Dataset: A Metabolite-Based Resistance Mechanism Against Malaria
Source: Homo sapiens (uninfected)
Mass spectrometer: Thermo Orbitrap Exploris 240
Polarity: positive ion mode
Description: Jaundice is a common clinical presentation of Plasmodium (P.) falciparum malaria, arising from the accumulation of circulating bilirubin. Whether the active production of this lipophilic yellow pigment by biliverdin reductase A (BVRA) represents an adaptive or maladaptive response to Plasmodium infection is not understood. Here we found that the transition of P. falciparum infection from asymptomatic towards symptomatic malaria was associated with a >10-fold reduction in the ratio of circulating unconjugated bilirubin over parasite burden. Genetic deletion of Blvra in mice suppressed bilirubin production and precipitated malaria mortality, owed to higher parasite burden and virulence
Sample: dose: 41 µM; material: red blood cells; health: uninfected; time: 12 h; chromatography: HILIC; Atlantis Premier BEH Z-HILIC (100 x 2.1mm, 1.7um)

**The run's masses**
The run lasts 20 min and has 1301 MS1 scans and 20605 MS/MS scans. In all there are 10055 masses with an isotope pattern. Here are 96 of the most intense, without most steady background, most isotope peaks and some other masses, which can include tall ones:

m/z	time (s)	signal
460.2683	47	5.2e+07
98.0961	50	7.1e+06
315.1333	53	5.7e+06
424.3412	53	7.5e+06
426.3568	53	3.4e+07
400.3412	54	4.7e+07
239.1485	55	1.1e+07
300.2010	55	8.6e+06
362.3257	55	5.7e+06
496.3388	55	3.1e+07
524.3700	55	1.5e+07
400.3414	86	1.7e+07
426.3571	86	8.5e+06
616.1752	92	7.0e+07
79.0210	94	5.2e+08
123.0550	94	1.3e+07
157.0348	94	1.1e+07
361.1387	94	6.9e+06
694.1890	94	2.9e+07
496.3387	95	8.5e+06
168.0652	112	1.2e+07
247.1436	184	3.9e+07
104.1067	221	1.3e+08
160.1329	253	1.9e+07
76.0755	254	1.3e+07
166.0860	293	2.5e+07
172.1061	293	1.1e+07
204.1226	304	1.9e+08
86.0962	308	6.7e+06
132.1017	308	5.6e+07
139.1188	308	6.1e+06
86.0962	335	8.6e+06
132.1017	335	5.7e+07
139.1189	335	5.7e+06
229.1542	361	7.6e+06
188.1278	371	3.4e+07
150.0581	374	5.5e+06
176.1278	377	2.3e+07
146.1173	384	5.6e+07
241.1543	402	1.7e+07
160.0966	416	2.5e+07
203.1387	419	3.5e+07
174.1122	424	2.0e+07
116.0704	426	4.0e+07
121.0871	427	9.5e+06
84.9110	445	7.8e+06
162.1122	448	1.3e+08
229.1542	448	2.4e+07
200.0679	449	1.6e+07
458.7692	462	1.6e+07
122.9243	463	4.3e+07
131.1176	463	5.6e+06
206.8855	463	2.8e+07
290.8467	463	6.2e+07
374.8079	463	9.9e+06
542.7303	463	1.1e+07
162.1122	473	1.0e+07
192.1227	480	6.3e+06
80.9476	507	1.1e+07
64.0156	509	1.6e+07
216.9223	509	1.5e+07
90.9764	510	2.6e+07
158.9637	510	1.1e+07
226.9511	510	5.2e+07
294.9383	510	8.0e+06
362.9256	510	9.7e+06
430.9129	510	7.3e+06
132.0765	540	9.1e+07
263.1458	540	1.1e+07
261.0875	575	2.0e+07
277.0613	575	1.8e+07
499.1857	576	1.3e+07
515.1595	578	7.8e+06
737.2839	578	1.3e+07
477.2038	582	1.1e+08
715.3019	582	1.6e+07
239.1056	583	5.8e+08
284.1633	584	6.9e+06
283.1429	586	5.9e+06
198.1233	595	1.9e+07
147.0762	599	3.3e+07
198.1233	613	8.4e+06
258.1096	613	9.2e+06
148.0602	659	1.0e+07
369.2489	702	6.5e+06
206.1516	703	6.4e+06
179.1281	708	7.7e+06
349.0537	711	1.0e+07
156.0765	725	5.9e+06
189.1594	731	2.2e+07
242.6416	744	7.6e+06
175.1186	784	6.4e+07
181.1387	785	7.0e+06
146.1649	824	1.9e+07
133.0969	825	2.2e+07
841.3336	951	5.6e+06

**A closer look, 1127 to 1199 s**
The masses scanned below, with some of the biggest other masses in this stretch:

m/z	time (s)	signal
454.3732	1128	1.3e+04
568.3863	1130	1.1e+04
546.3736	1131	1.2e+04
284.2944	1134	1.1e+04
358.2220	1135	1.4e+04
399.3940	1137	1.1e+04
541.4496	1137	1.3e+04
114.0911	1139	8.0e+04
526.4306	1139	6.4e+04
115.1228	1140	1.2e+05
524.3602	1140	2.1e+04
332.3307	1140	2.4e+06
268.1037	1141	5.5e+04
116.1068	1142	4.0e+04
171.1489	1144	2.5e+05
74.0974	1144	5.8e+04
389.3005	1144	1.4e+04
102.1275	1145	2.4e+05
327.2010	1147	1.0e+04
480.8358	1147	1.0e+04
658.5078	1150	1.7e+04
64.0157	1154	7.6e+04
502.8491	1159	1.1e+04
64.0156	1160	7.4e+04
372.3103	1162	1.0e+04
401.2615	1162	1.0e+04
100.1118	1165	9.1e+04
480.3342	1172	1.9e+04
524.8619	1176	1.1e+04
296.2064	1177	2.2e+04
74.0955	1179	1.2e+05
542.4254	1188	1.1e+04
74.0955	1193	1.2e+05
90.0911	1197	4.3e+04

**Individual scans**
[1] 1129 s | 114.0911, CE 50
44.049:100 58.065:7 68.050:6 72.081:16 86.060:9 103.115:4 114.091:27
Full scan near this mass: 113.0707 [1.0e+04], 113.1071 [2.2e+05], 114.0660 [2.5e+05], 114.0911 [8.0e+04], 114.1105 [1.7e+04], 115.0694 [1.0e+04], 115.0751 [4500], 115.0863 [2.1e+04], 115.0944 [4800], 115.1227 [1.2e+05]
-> Composition C6H12NO+; not identified further.
Annotated peaks:
  m/z 44.049 C2H6N+ loss of C4H6O
  m/z 58.065 C3H8N+ loss of C3H4O
  m/z 68.050 C4H6N+ loss of C2H6O
  m/z 72.081 C4H10N+ loss of C2H2O
  m/z 86.060 C4H8NO+ loss of C2H4
  m/z 114.091 precursor

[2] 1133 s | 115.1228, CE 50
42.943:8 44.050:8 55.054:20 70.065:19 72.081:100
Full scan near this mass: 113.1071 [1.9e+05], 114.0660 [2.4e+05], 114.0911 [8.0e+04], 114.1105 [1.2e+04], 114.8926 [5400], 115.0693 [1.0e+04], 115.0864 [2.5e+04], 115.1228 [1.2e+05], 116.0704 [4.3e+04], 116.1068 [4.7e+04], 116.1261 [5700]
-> Ion C6H15N2+, likely [M+H]+ of C6H14N2; structure open.
Structure candidates for C6H14N2 [M+H]+, most likely first:
  2,4,5-trimethylimidazolidine, CC1NC(C)C(C)N1, p=0.05
  2-methyl-1,3-diazepane, CC1NCCCCN1, p=0.04
  N'-ethenylbutane-1,4-diamine, C=CNCCCCN, p=0.04
  2-(aziridin-1-yl)-2-methylpropan-1-amine, CC(C)(CN)N1CC1, p=0.03
  other, p=0.84
Annotated peaks:
  m/z 44.050 C2H6N+ loss of C4H9N
  m/z 55.054 C4H7+ loss of C2H8N2
  m/z 70.065 C4H8N+ loss of C2H7N
  m/z 72.081 C4H10N+ loss of C2H5N

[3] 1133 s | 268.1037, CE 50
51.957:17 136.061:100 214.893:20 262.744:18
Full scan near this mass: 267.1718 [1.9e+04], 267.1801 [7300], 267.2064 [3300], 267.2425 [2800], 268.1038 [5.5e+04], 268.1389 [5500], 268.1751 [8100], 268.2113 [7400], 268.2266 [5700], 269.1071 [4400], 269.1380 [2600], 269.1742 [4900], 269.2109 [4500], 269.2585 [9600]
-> Tentative composition C10H14N5O4+.
Structure candidates for C10H13N5O4 [M+H]+, most likely first:
  2-(hydroxymethyl)-5-(2-imino-1H-purin-9-yl)oxolane-3,4-diol, N=c1nc2c(c[nH]1)ncn2C1OC(CO)C(O)C1O, p=0.15
  Adenosine, Nc1ncnc2c1ncn2C1OC(CO)C(O)C1O, p=0.04
  2-(6-aminopurin-9-yl)oxane-3,4,5-triol, Nc1ncnc2c1ncn2C1OCC(O)C(O)C1O, p=0.03
  other, p=0.78
Annotated peaks:
  m/z 136.061 C5H6N5+

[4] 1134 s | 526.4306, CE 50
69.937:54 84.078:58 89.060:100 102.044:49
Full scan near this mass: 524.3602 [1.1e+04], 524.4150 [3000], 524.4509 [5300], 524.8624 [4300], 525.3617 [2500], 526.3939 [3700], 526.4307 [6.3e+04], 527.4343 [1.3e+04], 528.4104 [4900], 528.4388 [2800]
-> Tentative composition C27H60NO8+. A better scan would help confirm this.

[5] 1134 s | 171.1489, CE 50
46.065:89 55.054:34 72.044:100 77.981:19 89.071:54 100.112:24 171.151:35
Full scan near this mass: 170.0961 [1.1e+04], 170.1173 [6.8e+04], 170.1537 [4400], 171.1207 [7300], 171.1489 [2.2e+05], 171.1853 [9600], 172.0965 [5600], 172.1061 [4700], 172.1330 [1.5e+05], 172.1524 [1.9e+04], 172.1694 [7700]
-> Best structure, with high confidence: 3-Cyclohexyl-1,1-dimethylurea, CN(C)C(=O)NC1CCCCC1 (C9H18N2O, [M+H]+). Class: Organic carbonic acids and derivatives.
Structure candidates for C9H18N2O [M+H]+, most likely first:
  3-Cyclohexyl-1,1-dimethylurea, CN(C)C(=O)NC1CCCCC1, p=0.90
  other, p=0.10
Annotated peaks:
  m/z 46.065 C2H8N+
  m/z 55.054 C4H7+
  m/z 72.044 C3H6NO+ loss of C6H13N
  m/z 89.071 C3H9N2O+ loss of C6H10
  m/z 100.112 C6H14N+ loss of C3H5NO
  m/z 171.151 precursor

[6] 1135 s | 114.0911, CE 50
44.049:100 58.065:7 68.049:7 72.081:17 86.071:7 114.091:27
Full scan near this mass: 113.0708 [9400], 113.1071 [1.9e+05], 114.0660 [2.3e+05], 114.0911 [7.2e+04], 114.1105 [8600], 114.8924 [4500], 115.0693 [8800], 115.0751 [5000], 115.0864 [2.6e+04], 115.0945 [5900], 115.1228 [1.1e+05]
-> Composition C6H12NO+; not identified further.
Annotated peaks:
  m/z 44.049 C2H6N+ loss of C4H6O
  m/z 58.065 C3H8N+ loss of C3H4O
  m/z 68.049 C4H6N+ loss of C2H6O
  m/z 72.081 C4H10N+ loss of C2H2O
  m/z 114.091 precursor

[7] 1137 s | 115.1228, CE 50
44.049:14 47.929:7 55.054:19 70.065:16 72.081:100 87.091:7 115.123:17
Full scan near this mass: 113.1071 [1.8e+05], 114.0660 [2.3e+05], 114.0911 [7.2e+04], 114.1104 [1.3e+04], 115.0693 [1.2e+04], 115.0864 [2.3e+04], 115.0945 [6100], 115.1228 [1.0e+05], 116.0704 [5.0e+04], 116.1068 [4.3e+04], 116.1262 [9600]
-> Ion C6H15N2+, likely [M+H]+ of C6H14N2; structure open.
Structure candidates for C6H14N2 [M+H]+, most likely first:
  2,4,5-trimethylimidazolidine, CC1NC(C)C(C)N1, p=0.05
  2-methyl-1,3-diazepane, CC1NCCCCN1, p=0.04
  N'-ethenylbutane-1,4-diamine, C=CNCCCCN, p=0.04
  2-(aziridin-1-yl)-2-methylpropan-1-amine, CC(C)(CN)N1CC1, p=0.03
  other, p=0.84
Annotated peaks:
  m/z 44.049 C2H6N+ loss of C4H9N
  m/z 55.054 C4H7+ loss of C2H8N2
  m/z 70.065 C4H8N+ loss of C2H7N
  m/z 72.081 C4H10N+ loss of C2H5N
  m/z 87.091 C4H11N2+ loss of C2H4
  m/z 115.123 precursor

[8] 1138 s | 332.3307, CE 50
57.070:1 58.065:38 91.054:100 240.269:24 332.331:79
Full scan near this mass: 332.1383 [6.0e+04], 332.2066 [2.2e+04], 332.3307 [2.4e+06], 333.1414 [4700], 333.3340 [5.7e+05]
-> [M]+ of C23H42N: Benzyl-dimethyl-tetradecylammonium, CCCCCCCCCCCCCC[N+](C)(C)Cc1ccccc1, or an isomer much like it. Class: Benzene and substituted derivatives.
Annotated peaks:
  m/z 58.065 C3H8N+
  m/z 91.054 C7H7+
  m/z 240.269 C16H34N+ loss of C7H8
  m/z 332.331 precursor

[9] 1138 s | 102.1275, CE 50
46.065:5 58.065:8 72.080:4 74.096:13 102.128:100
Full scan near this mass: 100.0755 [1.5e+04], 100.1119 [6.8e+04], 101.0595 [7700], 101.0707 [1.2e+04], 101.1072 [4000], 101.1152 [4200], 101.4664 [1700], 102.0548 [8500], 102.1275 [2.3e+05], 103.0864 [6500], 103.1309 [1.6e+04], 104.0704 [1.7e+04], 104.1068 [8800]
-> Ion C6H16N+, likely [M+H]+ of C6H15N; structure open. Class: Organonitrogen compounds.
Structure candidates for C6H15N [M+H]+, most likely first:
  Triethylamine, CCN(CC)CC, p=0.49
  other, p=0.51
Annotated peaks:
  m/z 46.065 C2H8N+ loss of C4H8
  m/z 58.065 C3H8N+ loss of C3H8
  m/z 72.080 C4H10N+ loss of C2H6
  m/z 74.096 C4H12N+ loss of C2H4
  m/z 102.128 precursor

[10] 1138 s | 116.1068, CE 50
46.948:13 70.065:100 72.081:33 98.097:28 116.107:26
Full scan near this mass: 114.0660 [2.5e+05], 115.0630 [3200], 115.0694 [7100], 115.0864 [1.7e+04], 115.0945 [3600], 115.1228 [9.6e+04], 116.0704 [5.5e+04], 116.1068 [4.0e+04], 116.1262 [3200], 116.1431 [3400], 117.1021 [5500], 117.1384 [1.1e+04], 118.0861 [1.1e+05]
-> Composition C6H14NO+; not identified further.
Annotated peaks:
  m/z 70.065 C4H8N+ loss of C2H6O
  m/z 72.081 C4H10N+ loss of C2H4O
  m/z 98.097 C6H12N+ loss of H2O
  m/z 116.107 precursor

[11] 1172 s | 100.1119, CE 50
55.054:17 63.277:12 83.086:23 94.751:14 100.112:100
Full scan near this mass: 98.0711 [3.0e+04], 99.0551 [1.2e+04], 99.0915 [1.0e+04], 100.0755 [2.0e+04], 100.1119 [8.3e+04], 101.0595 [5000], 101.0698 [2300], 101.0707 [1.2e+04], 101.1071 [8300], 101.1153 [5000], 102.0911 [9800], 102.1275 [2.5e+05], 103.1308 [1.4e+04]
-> Composition C6H14N+; not identified further.
Annotated peaks:
  m/z 55.054 C4H7+ loss of C2H7N
  m/z 83.086 C6H11+ loss of NH3
  m/z 100.112 precursor

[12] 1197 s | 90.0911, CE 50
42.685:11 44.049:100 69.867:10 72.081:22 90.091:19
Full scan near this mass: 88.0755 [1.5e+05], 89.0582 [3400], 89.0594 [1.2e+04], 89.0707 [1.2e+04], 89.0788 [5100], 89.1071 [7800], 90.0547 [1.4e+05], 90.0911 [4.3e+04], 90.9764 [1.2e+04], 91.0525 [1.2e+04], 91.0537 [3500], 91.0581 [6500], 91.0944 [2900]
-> Ion C4H12NO+, likely [M+H]+ of C4H11NO; structure open. Class: Organonitrogen compounds. The spectrum may be mixed.
Structure candidates for C4H11NO [M+H]+, most likely first:
  Dimethylethanolamine, CN(C)CCO, p=0.40
  2-(ethylamino)ethanol, CCNCCO, p=0.12
  3-(methylamino)propan-1-ol, CNCCCO, p=0.04
  other, p=0.44
Annotated peaks:
  m/z 44.049 C2H6N+ loss of C2H6O
  m/z 72.081 C4H10N+ loss of H2O
  m/z 90.091 precursor

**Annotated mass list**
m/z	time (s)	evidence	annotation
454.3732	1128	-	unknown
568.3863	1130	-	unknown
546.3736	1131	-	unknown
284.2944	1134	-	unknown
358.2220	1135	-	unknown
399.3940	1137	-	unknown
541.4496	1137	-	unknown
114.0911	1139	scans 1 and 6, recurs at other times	C6H12NO+ (perhaps background, or a peak's tail)
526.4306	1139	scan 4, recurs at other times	tentatively C27H60NO8+ (perhaps background, or a peak's tail)
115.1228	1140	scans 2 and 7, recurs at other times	probably C6H14N2 [M+H]+ (perhaps background, or a peak's tail)
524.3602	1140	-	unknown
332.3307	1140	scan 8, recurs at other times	Benzyl-dimethyl-tetradecylammonium or an isomer, C23H42N [M]+, usually a lab contaminant (perhaps background, or a peak's tail)
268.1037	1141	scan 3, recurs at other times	tentatively C10H14N5O4+ (perhaps background, or a peak's tail)
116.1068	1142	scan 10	C6H14NO+
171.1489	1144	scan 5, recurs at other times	3-Cyclohexyl-1,1-dimethylurea, C9H18N2O [M+H]+ (perhaps background, or a peak's tail)
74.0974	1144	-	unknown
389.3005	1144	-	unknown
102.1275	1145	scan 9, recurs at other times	probably C6H15N [M+H]+ (perhaps background, or a peak's tail)
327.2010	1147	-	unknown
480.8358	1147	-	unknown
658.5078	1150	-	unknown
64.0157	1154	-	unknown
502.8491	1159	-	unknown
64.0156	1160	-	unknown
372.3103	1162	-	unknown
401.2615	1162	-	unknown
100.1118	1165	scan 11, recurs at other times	C6H14N+ (perhaps background, or a peak's tail)
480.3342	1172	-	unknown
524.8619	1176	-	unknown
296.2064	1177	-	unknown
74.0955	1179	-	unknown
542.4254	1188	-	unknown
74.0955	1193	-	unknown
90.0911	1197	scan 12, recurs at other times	probably C4H11NO [M+H]+ (the spectrum may be mixed) (perhaps background, or a peak's tail)